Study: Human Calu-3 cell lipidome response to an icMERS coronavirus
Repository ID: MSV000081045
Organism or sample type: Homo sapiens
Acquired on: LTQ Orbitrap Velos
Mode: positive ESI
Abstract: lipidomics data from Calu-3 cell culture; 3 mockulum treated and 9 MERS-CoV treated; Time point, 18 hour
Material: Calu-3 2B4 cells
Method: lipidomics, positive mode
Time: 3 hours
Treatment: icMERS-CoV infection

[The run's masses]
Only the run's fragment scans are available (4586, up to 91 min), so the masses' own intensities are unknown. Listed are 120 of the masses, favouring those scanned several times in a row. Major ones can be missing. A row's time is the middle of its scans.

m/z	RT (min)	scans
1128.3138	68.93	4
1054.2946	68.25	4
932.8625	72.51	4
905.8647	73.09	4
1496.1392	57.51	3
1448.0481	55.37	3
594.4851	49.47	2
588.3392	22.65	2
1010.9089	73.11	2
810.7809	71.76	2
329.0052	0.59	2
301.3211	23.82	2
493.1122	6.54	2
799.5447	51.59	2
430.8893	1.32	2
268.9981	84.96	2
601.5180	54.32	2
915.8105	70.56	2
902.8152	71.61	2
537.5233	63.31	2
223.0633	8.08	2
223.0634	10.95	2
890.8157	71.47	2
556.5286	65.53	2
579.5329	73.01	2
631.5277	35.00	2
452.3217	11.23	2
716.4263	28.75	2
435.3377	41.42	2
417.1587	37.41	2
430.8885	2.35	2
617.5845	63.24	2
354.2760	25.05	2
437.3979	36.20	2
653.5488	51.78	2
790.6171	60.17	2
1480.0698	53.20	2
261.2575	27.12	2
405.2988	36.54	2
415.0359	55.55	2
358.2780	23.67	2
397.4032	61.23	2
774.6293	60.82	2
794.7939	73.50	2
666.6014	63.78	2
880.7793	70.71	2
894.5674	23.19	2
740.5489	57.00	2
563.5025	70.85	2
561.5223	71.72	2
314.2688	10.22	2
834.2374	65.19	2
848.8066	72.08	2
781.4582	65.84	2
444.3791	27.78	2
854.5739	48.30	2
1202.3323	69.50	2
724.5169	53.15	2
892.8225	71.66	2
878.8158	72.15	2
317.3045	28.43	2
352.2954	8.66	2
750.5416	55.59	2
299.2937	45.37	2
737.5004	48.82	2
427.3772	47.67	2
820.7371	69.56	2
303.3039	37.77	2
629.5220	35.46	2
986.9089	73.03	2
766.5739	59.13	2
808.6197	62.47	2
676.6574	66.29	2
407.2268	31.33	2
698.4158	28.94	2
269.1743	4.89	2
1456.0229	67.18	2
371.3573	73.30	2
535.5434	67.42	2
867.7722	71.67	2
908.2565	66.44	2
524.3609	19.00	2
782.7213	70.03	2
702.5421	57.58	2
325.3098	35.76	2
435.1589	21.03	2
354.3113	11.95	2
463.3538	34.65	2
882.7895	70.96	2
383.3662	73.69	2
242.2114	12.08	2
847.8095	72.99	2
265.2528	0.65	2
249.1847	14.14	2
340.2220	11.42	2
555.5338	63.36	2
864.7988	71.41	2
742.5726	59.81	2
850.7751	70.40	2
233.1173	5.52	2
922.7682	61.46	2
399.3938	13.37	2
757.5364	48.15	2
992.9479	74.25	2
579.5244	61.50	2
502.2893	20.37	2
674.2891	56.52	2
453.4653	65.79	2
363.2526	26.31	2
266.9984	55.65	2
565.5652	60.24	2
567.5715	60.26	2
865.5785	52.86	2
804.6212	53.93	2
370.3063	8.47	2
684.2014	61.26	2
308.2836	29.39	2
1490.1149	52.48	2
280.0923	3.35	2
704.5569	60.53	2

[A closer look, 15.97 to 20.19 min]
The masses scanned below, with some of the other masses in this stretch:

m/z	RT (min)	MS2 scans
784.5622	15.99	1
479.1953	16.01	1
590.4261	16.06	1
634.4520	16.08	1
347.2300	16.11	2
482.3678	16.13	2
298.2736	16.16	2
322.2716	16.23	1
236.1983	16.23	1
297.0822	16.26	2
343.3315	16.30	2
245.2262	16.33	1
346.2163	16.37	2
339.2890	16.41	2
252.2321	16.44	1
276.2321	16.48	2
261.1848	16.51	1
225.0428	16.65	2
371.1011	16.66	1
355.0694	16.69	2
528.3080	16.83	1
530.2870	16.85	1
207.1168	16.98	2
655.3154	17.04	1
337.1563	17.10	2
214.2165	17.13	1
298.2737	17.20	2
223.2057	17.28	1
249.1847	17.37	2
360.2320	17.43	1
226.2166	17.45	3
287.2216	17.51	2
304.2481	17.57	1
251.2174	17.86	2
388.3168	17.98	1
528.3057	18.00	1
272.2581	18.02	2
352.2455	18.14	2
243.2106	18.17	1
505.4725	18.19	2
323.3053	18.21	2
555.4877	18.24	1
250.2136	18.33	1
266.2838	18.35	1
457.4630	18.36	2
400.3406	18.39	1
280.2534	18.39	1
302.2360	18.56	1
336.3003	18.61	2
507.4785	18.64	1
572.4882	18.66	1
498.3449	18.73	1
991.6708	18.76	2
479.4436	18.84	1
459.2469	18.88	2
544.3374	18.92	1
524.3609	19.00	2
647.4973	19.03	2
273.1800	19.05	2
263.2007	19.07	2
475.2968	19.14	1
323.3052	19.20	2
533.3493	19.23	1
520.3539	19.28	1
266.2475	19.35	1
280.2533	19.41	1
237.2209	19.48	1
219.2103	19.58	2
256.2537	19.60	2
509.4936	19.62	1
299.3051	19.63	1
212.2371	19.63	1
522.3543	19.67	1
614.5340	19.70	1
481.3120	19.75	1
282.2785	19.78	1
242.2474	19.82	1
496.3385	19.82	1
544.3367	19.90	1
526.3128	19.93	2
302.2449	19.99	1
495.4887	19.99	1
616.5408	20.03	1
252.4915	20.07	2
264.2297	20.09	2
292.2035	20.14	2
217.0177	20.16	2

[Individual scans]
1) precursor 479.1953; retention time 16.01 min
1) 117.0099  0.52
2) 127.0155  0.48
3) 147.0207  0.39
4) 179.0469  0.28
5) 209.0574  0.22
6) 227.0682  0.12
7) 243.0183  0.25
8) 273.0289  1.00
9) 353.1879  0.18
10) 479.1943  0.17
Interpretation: Likely formula C21H36O8P2 ([M+H]+, ion C21H37O8P2+).
Chance of each structure for C21H36O8P2 [M+H]+:
- COP(=O)(OC)OCC1(CO)COP(Oc2ccc(C(C)(C)C)cc2C(C)(C)C)OC1 (in silico), p=13%
- other, p=87%

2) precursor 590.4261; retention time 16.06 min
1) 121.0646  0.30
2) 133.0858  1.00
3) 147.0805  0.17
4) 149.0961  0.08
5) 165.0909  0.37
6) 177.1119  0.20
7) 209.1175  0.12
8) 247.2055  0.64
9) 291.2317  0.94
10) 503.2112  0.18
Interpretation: [M+NH4]+ of C31H56O9; a weak lead is CCCCCCCCCc1ccc(OCCOCCOCCOCCOCCOCCOCCOCCO)cc1 or something close to it. Likely class: Phenol ethers.
Chance of each structure for C31H56O9 [M+NH4]+:
- CCCCCCCCCc1ccc(OCCOCCOCCOCCOCCOCCOCCOCCO)cc1, p=40%
- CCCCCCC(C)(C)c1ccc(OCCOCCOCCOCCOCCOCCOCCOCCO)cc1, p=8%
- CCCCC(CCCC)c1ccc(OCCOCCOCCOCCOCCOCCOCCOCCO)cc1, p=4%
- CCC(C)CCC(CC)c1ccc(OCCOCCOCCOCCOCCOCCOCCOCCO)cc1, p=4%
- other, p=44%

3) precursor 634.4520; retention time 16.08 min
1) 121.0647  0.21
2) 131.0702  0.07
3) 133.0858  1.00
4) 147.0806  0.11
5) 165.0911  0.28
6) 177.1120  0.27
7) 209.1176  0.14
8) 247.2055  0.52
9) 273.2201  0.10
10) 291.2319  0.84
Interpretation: Tentatively Nonoxynol-9, CCCCCCCCCc1ccc(OCCOCCOCCOCCOCCOCCOCCOCCOCCO)cc1 (C33H60O10, [M+NH4]+). Likely class: Phenol ethers.
Chance of each structure for C33H60O10 [M+NH4]+:
- Nonoxynol-9, CCCCCCCCCc1ccc(OCCOCCOCCOCCOCCOCCOCCOCCOCCO)cc1, p=66%
- CCC(C)CC(C)(CC)c1ccc(OCCOCCOCCOCCOCCOCCOCCOCCOCCO)cc1, p=6%
- CCC(C)CCC(CC)c1ccc(OCCOCCOCCOCCOCCOCCOCCOCCOCCO)cc1, p=5%
- CCCCCCC(C)(C)c1ccc(OCCOCCOCCOCCOCCOCCOCCOCCOCCO)cc1, p=4%
- other, p=19%

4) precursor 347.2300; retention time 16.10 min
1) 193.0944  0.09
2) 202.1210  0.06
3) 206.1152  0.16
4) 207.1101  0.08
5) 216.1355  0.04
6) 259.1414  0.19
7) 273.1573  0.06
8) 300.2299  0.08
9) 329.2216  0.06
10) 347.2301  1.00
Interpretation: Likely formula C18H32N2O3 ([M+Na]+, ion C18H32N2NaO3+). This scan alone may not settle the call.

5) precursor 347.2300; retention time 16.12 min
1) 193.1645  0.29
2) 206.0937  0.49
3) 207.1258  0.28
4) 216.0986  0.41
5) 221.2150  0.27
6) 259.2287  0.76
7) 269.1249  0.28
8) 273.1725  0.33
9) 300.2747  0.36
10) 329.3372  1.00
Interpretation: Composition C18H32N2NaO3+; not identified further. This scan alone may not settle the call.

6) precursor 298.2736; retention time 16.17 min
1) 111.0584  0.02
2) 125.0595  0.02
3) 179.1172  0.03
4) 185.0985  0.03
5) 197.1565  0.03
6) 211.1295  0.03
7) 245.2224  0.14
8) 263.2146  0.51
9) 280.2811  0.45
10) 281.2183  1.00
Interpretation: Tentative composition C18H36NO2+. Some main peaks are unassigned, so the spectrum may be mixed.

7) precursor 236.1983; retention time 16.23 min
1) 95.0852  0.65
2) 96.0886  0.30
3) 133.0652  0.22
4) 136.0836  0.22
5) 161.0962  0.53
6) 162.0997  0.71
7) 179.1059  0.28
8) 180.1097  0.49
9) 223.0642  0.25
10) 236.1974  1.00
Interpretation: Tentative composition C13H27NNaO+. This ion alone may not settle the call.

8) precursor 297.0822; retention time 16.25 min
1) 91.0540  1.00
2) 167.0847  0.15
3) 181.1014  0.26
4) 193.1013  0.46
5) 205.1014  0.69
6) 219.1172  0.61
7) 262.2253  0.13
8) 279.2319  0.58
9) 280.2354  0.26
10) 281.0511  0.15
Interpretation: Fragments with one fitting formula: 91.0540 C7H7+. Possible markers: 91.0540 (benzyl or tropylium).

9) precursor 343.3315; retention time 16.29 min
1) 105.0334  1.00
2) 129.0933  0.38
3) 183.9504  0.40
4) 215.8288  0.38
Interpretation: Tentative composition C20H43N2O2+.

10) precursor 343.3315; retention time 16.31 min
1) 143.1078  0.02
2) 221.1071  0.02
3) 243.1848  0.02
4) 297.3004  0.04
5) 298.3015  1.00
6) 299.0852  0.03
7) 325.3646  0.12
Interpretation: Tentative composition C20H43N2O2+. This scan alone may not settle the call. Some main peaks are unassigned, so the spectrum may be mixed.

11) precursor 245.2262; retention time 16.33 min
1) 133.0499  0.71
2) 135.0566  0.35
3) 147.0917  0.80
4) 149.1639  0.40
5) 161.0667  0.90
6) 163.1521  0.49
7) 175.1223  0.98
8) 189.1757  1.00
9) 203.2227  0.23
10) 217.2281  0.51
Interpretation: Composition C18H29+; not identified further. This scan alone may not settle the call. Some main peaks are unassigned, so the spectrum may be mixed.

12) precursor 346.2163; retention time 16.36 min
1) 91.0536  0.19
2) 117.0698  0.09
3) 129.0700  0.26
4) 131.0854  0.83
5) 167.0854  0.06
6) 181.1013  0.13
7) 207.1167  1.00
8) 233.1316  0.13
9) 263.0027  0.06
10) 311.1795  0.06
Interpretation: Tentative composition C24H28NO+.

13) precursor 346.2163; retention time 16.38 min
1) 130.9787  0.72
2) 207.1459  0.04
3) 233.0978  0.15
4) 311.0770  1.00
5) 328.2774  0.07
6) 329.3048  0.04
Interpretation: Tentative composition C24H28NO+. This scan alone may not settle the call. Some main peaks are unassigned, so the spectrum may be mixed.

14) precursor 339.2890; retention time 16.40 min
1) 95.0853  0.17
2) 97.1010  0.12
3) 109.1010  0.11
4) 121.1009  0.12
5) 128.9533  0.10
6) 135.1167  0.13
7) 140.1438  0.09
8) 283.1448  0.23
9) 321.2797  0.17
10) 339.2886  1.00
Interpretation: Neutral losses: H2O to 321.2797. Composition C21H39O3+; not identified further.

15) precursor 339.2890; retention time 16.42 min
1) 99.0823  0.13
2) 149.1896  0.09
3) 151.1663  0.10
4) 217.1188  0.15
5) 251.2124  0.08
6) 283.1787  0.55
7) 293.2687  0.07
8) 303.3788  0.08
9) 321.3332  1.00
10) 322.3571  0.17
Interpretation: Composition C21H39O3+; not identified further. This scan alone may not settle the call. Some main peaks are unassigned, so the spectrum may be mixed.

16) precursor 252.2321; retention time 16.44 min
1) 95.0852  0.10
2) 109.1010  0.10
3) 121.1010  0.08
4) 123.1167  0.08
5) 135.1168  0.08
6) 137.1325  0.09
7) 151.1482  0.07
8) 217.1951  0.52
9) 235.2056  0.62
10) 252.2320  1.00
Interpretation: Neutral losses: NH3 to 235.2056, H2O + NH3 to 217.1951. Likely formula C16H29NO ([M+H]+, ion C16H30NO+). Likely class: Fatty Acyls.

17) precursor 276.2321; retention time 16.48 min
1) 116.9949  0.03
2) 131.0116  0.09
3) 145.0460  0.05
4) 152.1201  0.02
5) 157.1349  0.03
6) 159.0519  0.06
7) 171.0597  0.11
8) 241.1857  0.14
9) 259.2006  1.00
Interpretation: Composition C18H30NO+; not identified further. This scan alone may not settle the call. Some main peaks are unassigned, so the spectrum may be mixed.

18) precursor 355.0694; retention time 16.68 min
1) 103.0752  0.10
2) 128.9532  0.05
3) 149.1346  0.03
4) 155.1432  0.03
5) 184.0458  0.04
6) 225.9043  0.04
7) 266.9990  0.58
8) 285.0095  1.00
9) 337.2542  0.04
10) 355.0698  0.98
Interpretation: Reads as siloxane background ion.

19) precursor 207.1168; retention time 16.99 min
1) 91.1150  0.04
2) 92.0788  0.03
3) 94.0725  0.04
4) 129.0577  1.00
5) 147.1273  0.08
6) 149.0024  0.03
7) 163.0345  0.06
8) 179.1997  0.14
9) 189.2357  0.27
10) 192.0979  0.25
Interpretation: Composition C16H15+; not identified further. This scan alone may not settle the call. Some main peaks are unassigned, so the spectrum may be mixed.

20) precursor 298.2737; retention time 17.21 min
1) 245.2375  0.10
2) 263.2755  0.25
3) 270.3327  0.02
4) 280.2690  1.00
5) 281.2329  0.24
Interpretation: Tentative composition C18H36NO2+. Some main peaks are unassigned, so the spectrum may be mixed.

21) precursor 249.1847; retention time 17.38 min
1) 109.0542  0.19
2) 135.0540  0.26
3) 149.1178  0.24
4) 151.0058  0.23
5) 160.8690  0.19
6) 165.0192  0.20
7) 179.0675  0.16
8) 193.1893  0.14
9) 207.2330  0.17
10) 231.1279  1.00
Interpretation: Composition C16H25O2+; not identified further. This scan alone may not settle the call. Some main peaks are unassigned, so the spectrum may be mixed.

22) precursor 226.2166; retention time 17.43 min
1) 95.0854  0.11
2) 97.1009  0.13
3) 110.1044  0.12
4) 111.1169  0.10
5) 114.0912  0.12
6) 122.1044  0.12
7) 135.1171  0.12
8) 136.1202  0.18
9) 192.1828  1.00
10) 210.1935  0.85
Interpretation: Composition C14H28NO+; not identified further. This scan alone may not settle the call. Some main peaks are unassigned, so the spectrum may be mixed.

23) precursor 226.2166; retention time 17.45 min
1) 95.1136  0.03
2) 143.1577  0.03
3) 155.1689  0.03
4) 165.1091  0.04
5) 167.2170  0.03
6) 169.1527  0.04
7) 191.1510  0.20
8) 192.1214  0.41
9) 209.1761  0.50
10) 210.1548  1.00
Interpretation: Tentative composition C14H28NO+. This scan alone may not settle the call. Some main peaks are unassigned, so the spectrum may be mixed.

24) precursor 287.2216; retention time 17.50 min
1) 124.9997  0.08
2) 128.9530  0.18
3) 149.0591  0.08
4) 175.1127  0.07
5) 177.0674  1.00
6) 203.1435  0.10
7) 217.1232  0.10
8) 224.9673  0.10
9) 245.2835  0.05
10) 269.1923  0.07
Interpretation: Tentative composition C16H31O4+. This scan alone may not settle the call.

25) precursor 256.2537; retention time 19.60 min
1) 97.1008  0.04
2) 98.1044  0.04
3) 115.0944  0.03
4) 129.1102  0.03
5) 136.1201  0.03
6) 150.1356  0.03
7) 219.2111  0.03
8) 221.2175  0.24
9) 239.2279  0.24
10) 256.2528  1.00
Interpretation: Neutral losses: NH3 to 239.2279, H2O + NH3 to 221.2175.

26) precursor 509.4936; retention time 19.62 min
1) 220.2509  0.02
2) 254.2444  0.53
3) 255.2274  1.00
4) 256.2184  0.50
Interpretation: Tentative composition C32H63N2O2+. The selected precursor is its M+2 isotope peak.

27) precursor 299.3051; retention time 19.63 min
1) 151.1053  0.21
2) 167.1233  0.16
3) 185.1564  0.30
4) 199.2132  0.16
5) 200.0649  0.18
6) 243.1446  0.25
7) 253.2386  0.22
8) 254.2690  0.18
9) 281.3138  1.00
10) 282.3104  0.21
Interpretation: Composition C18H39N2O+; not identified further. This scan alone may not settle the call. Some main peaks are unassigned, so the spectrum may be mixed.

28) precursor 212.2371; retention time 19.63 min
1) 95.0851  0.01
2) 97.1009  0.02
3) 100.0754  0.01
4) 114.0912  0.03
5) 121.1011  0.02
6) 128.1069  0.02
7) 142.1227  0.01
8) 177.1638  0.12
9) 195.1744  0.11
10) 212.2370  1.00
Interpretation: Fragments with one fitting formula: 97.1009 C7H13+.

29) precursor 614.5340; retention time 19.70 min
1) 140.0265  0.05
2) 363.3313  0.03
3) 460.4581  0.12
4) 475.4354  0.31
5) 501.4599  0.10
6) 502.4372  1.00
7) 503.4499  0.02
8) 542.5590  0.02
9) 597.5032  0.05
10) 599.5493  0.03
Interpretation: Tentative composition C36H72NO6+. This scan alone may not settle the call.

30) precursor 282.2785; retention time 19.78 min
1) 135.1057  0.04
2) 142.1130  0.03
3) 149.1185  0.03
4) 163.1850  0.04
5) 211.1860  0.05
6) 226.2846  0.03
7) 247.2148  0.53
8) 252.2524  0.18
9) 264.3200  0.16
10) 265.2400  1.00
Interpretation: Tentative composition C18H36NO+.

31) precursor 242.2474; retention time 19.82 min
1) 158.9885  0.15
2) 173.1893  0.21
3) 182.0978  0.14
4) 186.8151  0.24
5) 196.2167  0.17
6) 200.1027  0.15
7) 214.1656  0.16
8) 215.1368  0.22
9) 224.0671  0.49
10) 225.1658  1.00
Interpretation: Tentative composition C15H32NO+. Some main peaks are unassigned, so the spectrum may be mixed.

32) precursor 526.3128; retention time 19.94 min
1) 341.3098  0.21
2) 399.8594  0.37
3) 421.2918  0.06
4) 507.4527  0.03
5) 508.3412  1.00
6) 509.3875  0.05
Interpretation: Tentative composition C24H49NO9P+. This scan alone may not settle the call. Some main peaks are unassigned, so the spectrum may be mixed.

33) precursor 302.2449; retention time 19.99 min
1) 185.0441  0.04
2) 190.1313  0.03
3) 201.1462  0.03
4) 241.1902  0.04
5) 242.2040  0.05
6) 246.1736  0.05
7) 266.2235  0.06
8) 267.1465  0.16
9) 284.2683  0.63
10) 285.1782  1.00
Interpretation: Composition C18H33NNaO+; not identified further. This ion alone may not settle the call. Some main peaks are unassigned, so the spectrum may be mixed.

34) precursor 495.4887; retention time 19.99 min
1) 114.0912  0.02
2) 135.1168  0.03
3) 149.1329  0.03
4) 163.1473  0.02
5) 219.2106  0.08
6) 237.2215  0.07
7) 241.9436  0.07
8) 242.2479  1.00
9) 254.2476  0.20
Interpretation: Tentative composition C31H63N2O2+.
Chance of each structure for C31H62N2O2 [M+H]+:
- N-[(pentadecanoylamino)methyl]pentadecanamide, CCCCCCCCCCCCCCC(=O)NCNC(=O)CCCCCCCCCCCCCC, p=24%
- other, p=76%

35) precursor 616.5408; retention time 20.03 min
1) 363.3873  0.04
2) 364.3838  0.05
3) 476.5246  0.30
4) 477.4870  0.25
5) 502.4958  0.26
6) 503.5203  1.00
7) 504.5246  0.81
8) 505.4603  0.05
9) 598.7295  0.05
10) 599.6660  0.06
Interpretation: Candidate ion formulas, none certain: C36H75NO4P+, score 0.12.

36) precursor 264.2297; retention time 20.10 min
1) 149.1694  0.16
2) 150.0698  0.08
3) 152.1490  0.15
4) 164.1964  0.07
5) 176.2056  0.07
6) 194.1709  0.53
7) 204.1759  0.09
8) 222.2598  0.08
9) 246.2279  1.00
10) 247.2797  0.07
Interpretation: Tentative composition C15H31NNaO+. This ion alone may not settle the call. Some main peaks are unassigned, so the spectrum may be mixed.

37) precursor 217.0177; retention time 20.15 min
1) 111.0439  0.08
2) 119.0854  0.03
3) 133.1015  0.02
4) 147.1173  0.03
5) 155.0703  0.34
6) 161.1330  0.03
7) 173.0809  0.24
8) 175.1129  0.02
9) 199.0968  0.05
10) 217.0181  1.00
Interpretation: Fragments with one fitting formula: 111.0439 C6H7O2+.

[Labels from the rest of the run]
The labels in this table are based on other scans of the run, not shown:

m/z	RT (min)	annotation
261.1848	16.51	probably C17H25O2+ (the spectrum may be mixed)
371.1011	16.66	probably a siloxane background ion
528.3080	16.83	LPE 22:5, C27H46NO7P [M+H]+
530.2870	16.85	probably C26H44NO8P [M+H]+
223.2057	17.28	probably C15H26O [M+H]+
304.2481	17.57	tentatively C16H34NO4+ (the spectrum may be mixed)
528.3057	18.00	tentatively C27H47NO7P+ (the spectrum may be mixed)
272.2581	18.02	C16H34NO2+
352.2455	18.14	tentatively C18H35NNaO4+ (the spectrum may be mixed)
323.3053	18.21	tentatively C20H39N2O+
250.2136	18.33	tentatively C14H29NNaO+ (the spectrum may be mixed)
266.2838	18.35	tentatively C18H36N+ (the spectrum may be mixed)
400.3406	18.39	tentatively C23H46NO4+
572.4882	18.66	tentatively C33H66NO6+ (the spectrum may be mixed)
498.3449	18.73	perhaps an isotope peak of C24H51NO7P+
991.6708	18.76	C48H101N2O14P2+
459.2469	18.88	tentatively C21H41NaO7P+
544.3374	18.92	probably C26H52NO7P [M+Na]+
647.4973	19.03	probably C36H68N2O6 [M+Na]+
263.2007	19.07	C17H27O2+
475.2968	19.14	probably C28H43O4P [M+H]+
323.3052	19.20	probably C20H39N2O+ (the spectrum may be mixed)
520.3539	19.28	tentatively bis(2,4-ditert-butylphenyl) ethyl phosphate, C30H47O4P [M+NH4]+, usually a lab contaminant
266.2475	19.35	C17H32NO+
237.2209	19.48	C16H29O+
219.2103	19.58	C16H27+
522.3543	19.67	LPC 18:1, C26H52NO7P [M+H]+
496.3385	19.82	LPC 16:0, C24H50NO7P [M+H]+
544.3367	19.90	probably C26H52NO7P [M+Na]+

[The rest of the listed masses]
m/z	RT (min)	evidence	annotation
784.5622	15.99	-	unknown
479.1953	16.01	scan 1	probably C21H36O8P2 [M+H]+
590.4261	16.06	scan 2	tentatively CCCCCCCCCc1ccc(OCCOCCOCCOCCOCCOCCOCCOCCO)cc1 or an isomer, C31H56O9 [M+NH4]+, usually a lab contaminant
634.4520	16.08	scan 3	tentatively Nonoxynol-9, C33H60O10 [M+NH4]+, usually a lab contaminant
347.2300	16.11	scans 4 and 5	probably C18H32N2O3 [M+Na]+
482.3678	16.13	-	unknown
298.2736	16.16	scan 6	tentatively C18H36NO2+ (the spectrum may be mixed)
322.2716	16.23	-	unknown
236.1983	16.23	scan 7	tentatively C13H27NNaO+
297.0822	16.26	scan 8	unknown
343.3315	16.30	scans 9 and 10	tentatively C20H43N2O2+
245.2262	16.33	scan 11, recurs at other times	probably C18H29+ (the spectrum may be mixed) (perhaps background, or a peak's tail)
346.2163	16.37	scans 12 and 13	tentatively C24H28NO+
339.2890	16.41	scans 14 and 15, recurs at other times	C21H39O3+ (perhaps background, or a peak's tail)
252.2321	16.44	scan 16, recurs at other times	probably C16H29NO [M+H]+ (perhaps background, or a peak's tail)
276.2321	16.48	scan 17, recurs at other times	probably C18H30NO+ (the spectrum may be mixed) (perhaps background, or a peak's tail)
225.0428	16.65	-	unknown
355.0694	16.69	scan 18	probably a siloxane background ion
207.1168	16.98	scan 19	probably C16H15+ (the spectrum may be mixed)
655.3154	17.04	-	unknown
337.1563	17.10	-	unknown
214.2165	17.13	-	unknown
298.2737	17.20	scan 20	tentatively C18H36NO2+ (the spectrum may be mixed)
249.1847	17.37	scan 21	probably C16H25O2+ (the spectrum may be mixed)
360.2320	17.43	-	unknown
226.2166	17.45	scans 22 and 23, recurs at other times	probably C14H28NO+ (the spectrum may be mixed) (perhaps background, or a peak's tail)
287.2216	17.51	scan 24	tentatively C16H31O4+
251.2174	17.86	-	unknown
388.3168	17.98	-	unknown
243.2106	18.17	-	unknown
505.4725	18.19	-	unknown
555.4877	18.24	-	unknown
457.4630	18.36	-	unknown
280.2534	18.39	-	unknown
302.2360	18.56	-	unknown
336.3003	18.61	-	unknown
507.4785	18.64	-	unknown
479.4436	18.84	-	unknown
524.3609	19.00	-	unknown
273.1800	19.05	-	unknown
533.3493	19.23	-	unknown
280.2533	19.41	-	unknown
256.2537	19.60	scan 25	unknown
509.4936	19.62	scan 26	perhaps an isotope peak of C32H63N2O2+
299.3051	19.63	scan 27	probably C18H39N2O+ (the spectrum may be mixed)
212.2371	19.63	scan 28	unknown
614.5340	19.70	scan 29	tentatively C36H72NO6+
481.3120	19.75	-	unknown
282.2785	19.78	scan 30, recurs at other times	tentatively C18H36NO+ (perhaps background, or a peak's tail)
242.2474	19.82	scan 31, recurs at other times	tentatively C15H32NO+ (the spectrum may be mixed) (perhaps background, or a peak's tail)
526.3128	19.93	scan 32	tentatively C24H49NO9P+ (the spectrum may be mixed)
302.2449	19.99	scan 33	probably C18H33NNaO+ (the spectrum may be mixed)
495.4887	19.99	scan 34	tentatively C31H63N2O2+
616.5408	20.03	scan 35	unknown
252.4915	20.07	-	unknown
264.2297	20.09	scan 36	tentatively C15H31NNaO+ (the spectrum may be mixed)
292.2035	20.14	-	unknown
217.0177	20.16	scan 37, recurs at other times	unknown (perhaps background, or a peak's tail)